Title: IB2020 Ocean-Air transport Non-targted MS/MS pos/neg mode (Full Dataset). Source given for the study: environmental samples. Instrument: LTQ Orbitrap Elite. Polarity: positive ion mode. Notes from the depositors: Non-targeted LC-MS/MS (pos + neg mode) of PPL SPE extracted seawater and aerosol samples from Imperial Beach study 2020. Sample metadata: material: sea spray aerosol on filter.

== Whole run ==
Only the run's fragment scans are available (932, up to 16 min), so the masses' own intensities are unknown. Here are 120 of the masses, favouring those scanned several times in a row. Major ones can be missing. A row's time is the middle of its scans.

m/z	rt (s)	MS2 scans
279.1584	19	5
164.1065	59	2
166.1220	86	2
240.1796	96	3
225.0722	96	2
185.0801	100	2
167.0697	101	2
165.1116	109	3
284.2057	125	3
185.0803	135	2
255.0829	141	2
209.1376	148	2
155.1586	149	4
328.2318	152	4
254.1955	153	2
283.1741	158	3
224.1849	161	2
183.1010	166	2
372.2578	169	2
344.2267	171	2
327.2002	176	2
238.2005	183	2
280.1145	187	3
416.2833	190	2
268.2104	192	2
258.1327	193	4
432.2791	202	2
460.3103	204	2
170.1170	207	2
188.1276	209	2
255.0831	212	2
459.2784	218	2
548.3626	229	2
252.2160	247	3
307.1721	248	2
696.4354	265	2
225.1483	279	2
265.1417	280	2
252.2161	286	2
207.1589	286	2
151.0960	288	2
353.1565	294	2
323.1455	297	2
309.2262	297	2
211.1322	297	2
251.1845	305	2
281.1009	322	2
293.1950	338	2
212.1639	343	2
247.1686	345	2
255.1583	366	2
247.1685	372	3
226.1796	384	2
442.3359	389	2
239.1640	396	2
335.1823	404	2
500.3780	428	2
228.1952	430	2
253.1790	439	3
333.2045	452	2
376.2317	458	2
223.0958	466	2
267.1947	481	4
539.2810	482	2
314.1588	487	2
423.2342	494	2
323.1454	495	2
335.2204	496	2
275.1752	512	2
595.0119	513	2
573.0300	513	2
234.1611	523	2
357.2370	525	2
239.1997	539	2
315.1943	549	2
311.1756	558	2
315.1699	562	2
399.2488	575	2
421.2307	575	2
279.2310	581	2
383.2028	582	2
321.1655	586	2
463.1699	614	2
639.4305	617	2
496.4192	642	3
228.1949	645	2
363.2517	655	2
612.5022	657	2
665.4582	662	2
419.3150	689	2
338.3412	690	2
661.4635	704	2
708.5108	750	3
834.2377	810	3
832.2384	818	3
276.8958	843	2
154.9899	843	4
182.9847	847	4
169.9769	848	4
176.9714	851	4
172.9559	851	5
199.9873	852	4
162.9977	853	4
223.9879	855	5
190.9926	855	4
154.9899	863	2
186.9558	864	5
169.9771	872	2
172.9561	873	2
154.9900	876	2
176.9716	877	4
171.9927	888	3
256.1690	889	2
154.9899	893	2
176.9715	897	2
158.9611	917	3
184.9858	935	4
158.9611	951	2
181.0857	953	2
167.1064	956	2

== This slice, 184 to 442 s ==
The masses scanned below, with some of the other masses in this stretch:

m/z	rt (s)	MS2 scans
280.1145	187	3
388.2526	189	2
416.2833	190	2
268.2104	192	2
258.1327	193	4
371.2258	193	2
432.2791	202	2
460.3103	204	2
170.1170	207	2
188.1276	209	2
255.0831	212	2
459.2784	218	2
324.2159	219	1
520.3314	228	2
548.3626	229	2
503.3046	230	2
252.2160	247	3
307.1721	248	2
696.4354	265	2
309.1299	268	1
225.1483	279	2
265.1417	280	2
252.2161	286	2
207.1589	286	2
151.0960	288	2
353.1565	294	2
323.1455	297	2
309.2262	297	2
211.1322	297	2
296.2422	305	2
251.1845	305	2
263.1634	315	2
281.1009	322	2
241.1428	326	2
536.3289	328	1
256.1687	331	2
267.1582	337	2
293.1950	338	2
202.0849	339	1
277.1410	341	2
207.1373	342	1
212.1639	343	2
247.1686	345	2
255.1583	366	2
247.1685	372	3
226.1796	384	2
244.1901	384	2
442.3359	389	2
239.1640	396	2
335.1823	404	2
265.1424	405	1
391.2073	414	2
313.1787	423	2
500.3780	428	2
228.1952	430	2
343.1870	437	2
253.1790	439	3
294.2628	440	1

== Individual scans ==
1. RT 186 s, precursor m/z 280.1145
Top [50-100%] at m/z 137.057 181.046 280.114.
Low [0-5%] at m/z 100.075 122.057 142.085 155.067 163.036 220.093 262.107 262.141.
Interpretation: Assigned product ions: 181.046 C7H10NaO4+, 137.057 C6H10NaO2+. C12H19NNaO5+; most likely C12H19NO5 as [M+Na]+. No structure assigned. Confidence 0.76.

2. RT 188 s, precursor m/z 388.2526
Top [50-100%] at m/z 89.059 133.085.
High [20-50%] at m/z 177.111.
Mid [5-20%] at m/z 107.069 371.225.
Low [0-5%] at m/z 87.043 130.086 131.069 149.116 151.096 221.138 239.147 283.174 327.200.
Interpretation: Neutral losses: NH3 to 371.225. Assigned product ions: 371.225 C16H35O9+, 327.200 C14H31O8+, 177.111 C8H17O4+, 133.085 C6H13O3+, 107.069 C4H11O3+, 89.059 C4H9O2+. [M+NH4]+ of C16H34O9, probably Octaethylene glycol, OCCOCCOCCOCCOCCOCCOCCOCCO. Confidence 0.89.
Ranked candidates for C16H34O9 [M+NH4]+:
- Octaethylene glycol, OCCOCCOCCOCCOCCOCCOCCOCCO: 89%
- not listed: 11%

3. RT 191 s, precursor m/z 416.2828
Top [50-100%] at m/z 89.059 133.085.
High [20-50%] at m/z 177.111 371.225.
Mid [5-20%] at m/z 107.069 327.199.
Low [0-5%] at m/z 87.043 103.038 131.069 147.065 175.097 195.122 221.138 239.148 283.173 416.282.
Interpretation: Neutral losses: C2H7N to 371.225. Assigned product ions: 371.225 C16H35O9+, 177.111 C8H17O4+, 133.085 C6H13O3+, 89.059 C4H9O2+. C18H42NO9+; most likely C18H38O9 as [M+NH4]+. No structure assigned. Confidence 0.84.
Ranked candidates for C18H38O9 [M+NH4]+:
- 3,6,9,12,15,18,21,24-octaoxahexacosan-1-ol, CCOCCOCCOCCOCCOCCOCCOCCOCCO: 41%
- not listed: 59%

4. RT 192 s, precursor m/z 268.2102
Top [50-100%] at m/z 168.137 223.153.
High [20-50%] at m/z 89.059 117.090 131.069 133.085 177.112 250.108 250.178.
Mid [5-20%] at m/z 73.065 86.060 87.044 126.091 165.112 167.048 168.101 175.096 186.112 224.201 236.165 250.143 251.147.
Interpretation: Neutral losses: C2H7N to 223.153. Fragments: 223.153 C10H23O5+, 168.137 C10H18NO+, 133.085 C6H13O3+, 89.059 C4H9O2+. Best ion formula, uncertain: C12H30NO5+. Confidence 0.71.

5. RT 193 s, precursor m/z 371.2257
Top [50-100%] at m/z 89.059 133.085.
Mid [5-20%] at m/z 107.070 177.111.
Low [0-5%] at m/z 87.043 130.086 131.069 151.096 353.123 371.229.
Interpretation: Appears at about the same time as scan 2, and the two masses fit one molecule, C16H34O9, as [M+NH4]+ there and [M+H]+ here. Assigned ions: 177.111 C8H17O4+, 133.085 C6H13O3+, 107.070 C4H11O3+, 89.059 C4H9O2+. Tentatively Octaethylene glycol, OCCOCCOCCOCCOCCOCCOCCOCCO (C16H34O9, [M+H]+). Confidence 0.57.
Ranked candidates for C16H34O9 [M+H]+:
- Octaethylene glycol, OCCOCCOCCOCCOCCOCCOCCOCCO: 57%
- not listed: 43%

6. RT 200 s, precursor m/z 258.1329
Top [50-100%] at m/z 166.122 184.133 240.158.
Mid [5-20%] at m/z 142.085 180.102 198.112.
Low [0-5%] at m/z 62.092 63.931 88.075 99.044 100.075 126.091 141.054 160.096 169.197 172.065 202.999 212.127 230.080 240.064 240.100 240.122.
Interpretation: Neutral losses: C2H2O3 to 184.133. Low-mass fragments fit 166.122 C10H16NO+, 142.085 C7H12NO2+.

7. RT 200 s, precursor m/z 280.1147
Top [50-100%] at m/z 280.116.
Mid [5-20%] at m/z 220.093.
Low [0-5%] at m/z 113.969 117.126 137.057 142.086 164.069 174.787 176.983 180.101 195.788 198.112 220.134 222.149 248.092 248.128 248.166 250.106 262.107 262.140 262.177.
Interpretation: Neutral losses: C2H4O2 to 220.093. Low-mass fragments fit 142.086 C7H12NO2+.

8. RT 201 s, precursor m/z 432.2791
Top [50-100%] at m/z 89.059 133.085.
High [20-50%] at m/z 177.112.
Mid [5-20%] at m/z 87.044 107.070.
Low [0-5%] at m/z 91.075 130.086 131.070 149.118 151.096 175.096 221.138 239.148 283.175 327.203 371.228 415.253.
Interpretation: Assigned product ions: 133.085 C6H13O3+, 89.059 C4H9O2+. [M+NH4]+ of C18H38O10, probably Nonaethylene glycol, OCCOCCOCCOCCOCCOCCOCCOCCOCCO. Confidence 0.88.
Ranked candidates for C18H38O10 [M+NH4]+:
- Nonaethylene glycol, OCCOCCOCCOCCOCCOCCOCCOCCOCCO: 88%
- not listed: 12%

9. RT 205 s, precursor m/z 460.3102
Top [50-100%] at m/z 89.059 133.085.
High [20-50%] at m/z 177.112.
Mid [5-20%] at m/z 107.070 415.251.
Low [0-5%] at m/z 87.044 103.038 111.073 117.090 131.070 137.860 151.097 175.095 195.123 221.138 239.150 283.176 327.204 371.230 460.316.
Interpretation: Assigned ions: 133.085 C6H13O3+, 89.059 C4H9O2+. Tentatively PEG-10EO, CCOCCOCCOCCOCCOCCOCCOCCOCCOCCO (C20H42O10, [M+NH4]+). Confidence 0.54.
Ranked candidates for C20H42O10 [M+NH4]+:
- PEG-10EO, CCOCCOCCOCCOCCOCCOCCOCCOCCOCCO: 54%
- not listed: 46%

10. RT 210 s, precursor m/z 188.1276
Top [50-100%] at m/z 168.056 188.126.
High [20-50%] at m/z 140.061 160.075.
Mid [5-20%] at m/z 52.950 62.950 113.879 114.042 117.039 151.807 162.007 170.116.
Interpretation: Neutral losses: H2O to 170.116. The ion is C9H18NO3+. A better scan would help confirm this.

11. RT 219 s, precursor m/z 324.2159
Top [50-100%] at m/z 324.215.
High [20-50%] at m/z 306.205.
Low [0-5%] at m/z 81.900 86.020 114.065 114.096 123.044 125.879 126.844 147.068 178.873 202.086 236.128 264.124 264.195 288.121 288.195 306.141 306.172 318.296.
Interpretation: Neutral losses: H2O to 306.205. Ranked ion formulas (unconfirmed): C18H30NO4+ 0.94. The first would be C18H29NO4 as [M+H]+. Assuming C18H30NO4+: fragments: 306.205 C18H28NO3+, 288.195 C18H26NO2+.

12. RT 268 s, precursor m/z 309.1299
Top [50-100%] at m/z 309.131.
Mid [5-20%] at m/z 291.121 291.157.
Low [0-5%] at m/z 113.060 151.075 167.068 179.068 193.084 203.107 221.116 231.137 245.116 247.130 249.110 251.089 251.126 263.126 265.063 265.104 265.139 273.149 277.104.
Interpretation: Neutral losses: CH4O to 277.104, CO2 to 265.139, CH2O2 to 263.126, C2H4O2 to 249.110. Fragment formulas: 277.104 C13H18NaO5+, 251.089 C11H16NaO5+. Best ion formula, uncertain: C14H22NaO6+.

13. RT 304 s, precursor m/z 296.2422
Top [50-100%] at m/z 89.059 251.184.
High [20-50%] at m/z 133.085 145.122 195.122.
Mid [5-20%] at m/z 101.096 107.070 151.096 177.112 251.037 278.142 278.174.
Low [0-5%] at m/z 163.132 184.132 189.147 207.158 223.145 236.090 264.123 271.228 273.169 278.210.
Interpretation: Peaks explained: 251.184 C12H27O5+, 133.085 C6H13O3+, 89.059 C4H9O2+. C14H34NO5+; most likely C14H30O5 as [M+NH4]+. No structure assigned. Confidence 0.97.
Ranked candidates for C14H30O5 [M+NH4]+:
- 1-[2-[2-[2-(2-ethoxyethoxy)ethoxy]ethoxy]ethoxy]butane, CCCCOCCOCCOCCOCCOCC: 36%
- not listed: 64%

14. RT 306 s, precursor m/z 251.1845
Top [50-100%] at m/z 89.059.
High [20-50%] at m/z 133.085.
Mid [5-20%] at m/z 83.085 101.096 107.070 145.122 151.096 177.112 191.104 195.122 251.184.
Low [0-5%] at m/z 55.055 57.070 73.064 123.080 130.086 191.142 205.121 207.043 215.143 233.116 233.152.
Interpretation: Peaks explained: 145.122 C8H17O2+, 133.085 C6H13O3+, 101.096 C6H13O+, 89.059 C4H9O2+. Putatively Tetraethyleneglycol monobutyl ether (C12H26O5, [M+H]+): CCCCOCCOCCOCCOCCO

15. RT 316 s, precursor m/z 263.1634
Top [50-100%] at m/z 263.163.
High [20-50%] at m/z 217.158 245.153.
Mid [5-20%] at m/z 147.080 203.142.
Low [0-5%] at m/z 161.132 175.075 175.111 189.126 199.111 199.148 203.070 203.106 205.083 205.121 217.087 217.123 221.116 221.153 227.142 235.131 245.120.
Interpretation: Assigned product ions: 245.153 C16H21O2+, 217.158 C15H21O+. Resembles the [M+H]+ spectrum of Terrecyclic Acid (C=C1C(=O)CC2C3CCC(C(=O)O)C12CC3(C)C, m/z 249.1485); the precursor differs by +CH2. That gives C16H22O3 ([M+H]+). The link is tentative.

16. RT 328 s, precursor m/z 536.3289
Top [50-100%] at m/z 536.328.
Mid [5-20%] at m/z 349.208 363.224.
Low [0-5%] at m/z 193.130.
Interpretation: Assigned ions: 363.224 C18H32N2NaO4+, 349.208 C17H30N2NaO4+. Best ion formula, uncertain: C26H47N3NaO7+. Confidence 0.67.

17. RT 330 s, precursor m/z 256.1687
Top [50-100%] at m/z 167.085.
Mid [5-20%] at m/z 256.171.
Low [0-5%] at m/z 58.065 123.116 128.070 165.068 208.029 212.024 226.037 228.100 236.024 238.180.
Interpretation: The ion is C17H22NO+. Confidence 0.99.

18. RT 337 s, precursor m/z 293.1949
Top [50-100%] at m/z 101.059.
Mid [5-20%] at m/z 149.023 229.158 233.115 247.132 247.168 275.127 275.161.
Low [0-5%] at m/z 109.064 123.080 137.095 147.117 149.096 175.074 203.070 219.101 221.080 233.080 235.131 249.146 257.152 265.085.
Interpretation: The ion is C14H29O6+. Confidence 0.98.

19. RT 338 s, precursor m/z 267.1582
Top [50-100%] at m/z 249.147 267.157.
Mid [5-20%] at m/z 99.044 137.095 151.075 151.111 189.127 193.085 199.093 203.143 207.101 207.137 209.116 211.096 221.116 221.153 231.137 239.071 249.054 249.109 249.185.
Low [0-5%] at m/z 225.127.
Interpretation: Peaks explained: 249.147 C15H21O3+, 99.044 C5H7O2+. The ion is C15H23O4+. Confidence 1.00.

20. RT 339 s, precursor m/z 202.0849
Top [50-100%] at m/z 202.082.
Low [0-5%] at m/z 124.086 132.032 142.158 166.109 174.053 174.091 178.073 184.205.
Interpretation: Neutral losses: CO to 174.091, C2H4 to 174.053, HCl to 166.109. Low-mass fragments fit 124.086 C6H10N3+.

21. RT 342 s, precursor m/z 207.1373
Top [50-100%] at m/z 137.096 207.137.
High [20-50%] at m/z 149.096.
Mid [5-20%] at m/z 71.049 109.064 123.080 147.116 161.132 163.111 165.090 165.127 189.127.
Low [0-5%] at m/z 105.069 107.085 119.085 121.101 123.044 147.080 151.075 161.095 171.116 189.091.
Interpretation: Assigned product ions: 189.127 C13H17O+, 165.127 C11H17O+, 149.096 C10H13O+, 147.116 C11H15+, 137.096 C9H13O+, 71.049 C4H7O+. The ion is C13H19O2+. Confidence 0.99.

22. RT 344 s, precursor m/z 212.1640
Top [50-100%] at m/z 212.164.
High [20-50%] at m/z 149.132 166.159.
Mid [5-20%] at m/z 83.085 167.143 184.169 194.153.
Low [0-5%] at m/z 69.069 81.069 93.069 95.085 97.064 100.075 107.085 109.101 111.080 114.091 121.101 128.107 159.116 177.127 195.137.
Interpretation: Peaks explained: 184.169 C11H22NO+, 166.159 C11H20N+, 149.132 C11H17+. The ion is C12H22NO2+. Confidence 1.00.

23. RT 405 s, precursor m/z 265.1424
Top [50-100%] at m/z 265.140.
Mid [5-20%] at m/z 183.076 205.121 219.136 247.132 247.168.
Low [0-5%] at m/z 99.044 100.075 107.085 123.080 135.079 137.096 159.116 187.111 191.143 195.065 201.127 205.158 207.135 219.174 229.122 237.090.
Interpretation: Neutral losses: H2O to 247.132, CH2O2 to 219.136, C2H4O2 to 205.121, C2H2O3 to 191.143. Low-mass fragments fit 137.096 C9H13O+, 123.080 C8H11O+, 107.085 C8H11+, 100.075 C5H10NO+, 99.044 C5H7O2+.

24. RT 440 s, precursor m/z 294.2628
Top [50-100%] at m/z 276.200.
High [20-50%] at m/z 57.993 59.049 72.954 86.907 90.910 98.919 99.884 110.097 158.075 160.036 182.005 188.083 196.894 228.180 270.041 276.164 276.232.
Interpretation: Low-mass fragments fit 59.049 C3H7O+.

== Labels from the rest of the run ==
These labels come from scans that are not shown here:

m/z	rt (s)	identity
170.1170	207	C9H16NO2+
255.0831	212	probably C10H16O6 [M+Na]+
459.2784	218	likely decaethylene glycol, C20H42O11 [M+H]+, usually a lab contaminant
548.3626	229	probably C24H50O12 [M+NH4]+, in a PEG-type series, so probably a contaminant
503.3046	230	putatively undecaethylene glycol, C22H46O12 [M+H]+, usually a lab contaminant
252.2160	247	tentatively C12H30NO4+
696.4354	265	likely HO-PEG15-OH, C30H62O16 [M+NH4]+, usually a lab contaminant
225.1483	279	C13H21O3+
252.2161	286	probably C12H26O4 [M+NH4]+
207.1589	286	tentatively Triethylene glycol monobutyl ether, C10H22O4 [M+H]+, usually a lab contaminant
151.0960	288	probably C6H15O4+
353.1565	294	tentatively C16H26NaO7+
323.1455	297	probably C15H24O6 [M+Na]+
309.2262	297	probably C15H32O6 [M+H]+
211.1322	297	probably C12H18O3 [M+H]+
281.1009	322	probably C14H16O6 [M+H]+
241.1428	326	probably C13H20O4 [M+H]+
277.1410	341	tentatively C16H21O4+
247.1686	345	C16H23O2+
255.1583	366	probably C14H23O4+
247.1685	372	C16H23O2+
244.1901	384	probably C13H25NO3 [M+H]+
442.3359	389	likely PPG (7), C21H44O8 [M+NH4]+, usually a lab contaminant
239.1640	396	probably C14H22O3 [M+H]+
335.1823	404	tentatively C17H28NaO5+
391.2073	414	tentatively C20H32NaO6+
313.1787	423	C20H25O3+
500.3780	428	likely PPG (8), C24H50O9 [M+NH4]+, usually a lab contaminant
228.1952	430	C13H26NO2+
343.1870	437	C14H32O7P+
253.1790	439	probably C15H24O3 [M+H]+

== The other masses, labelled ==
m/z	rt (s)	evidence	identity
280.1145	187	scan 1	probably C12H19NO5 [M+Na]+
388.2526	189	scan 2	likely Octaethylene glycol, C16H34O9 [M+NH4]+, usually a lab contaminant
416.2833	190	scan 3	probably C18H38O9 [M+NH4]+, in a PEG-type series, so probably a contaminant
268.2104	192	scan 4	tentatively C12H30NO5+
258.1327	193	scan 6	unlabelled
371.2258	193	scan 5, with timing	probably [M+H]+ of the molecule that gives 388.2526 (likely Octaethylene glycol), usually a lab contaminant
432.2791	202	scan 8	likely Nonaethylene glycol, C18H38O10 [M+NH4]+, usually a lab contaminant
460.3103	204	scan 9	tentatively PEG-10EO, C20H42O10 [M+NH4]+, usually a lab contaminant
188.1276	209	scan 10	probably C9H18NO3+
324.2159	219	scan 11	unlabelled
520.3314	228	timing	probably [M+NH4]+ of the molecule that gives 503.3046 (putatively undecaethylene glycol), usually a lab contaminant
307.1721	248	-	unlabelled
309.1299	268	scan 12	tentatively C14H22NaO6+
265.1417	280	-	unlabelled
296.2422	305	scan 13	probably C14H30O5 [M+NH4]+
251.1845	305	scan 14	putatively Tetraethyleneglycol monobutyl ether, C12H26O5 [M+H]+, usually a lab contaminant
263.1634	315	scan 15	probably C16H22O3 [M+H]+
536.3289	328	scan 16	tentatively C26H47N3NaO7+
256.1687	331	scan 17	C17H22NO+
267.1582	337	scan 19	C15H23O4+
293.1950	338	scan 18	C14H29O6+
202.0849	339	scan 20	unlabelled
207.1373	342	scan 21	C13H19O2+
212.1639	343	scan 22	C12H22NO2+
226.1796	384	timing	probably [M+H-H2O]+ of the molecule that gives 244.1901 (C13H25NO3)
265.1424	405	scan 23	unlabelled
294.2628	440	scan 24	unlabelled

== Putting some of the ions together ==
- At 189 s, 2 masses probably come from one molecule, likely Octaethylene glycol (C16H34O9), usually a lab contaminant: 388.2526 [M+NH4]+ and 371.2258 [M+H]+.
- At 230 s, 2 masses probably come from one molecule, putatively undecaethylene glycol (C22H46O12), usually a lab contaminant: 503.3046 [M+H]+ and 520.3314 [M+NH4]+.
- At 384 s, 2 masses probably come from one molecule, C13H25NO3: 244.1901 [M+H]+ and 226.1796 [M+H-H2O]+.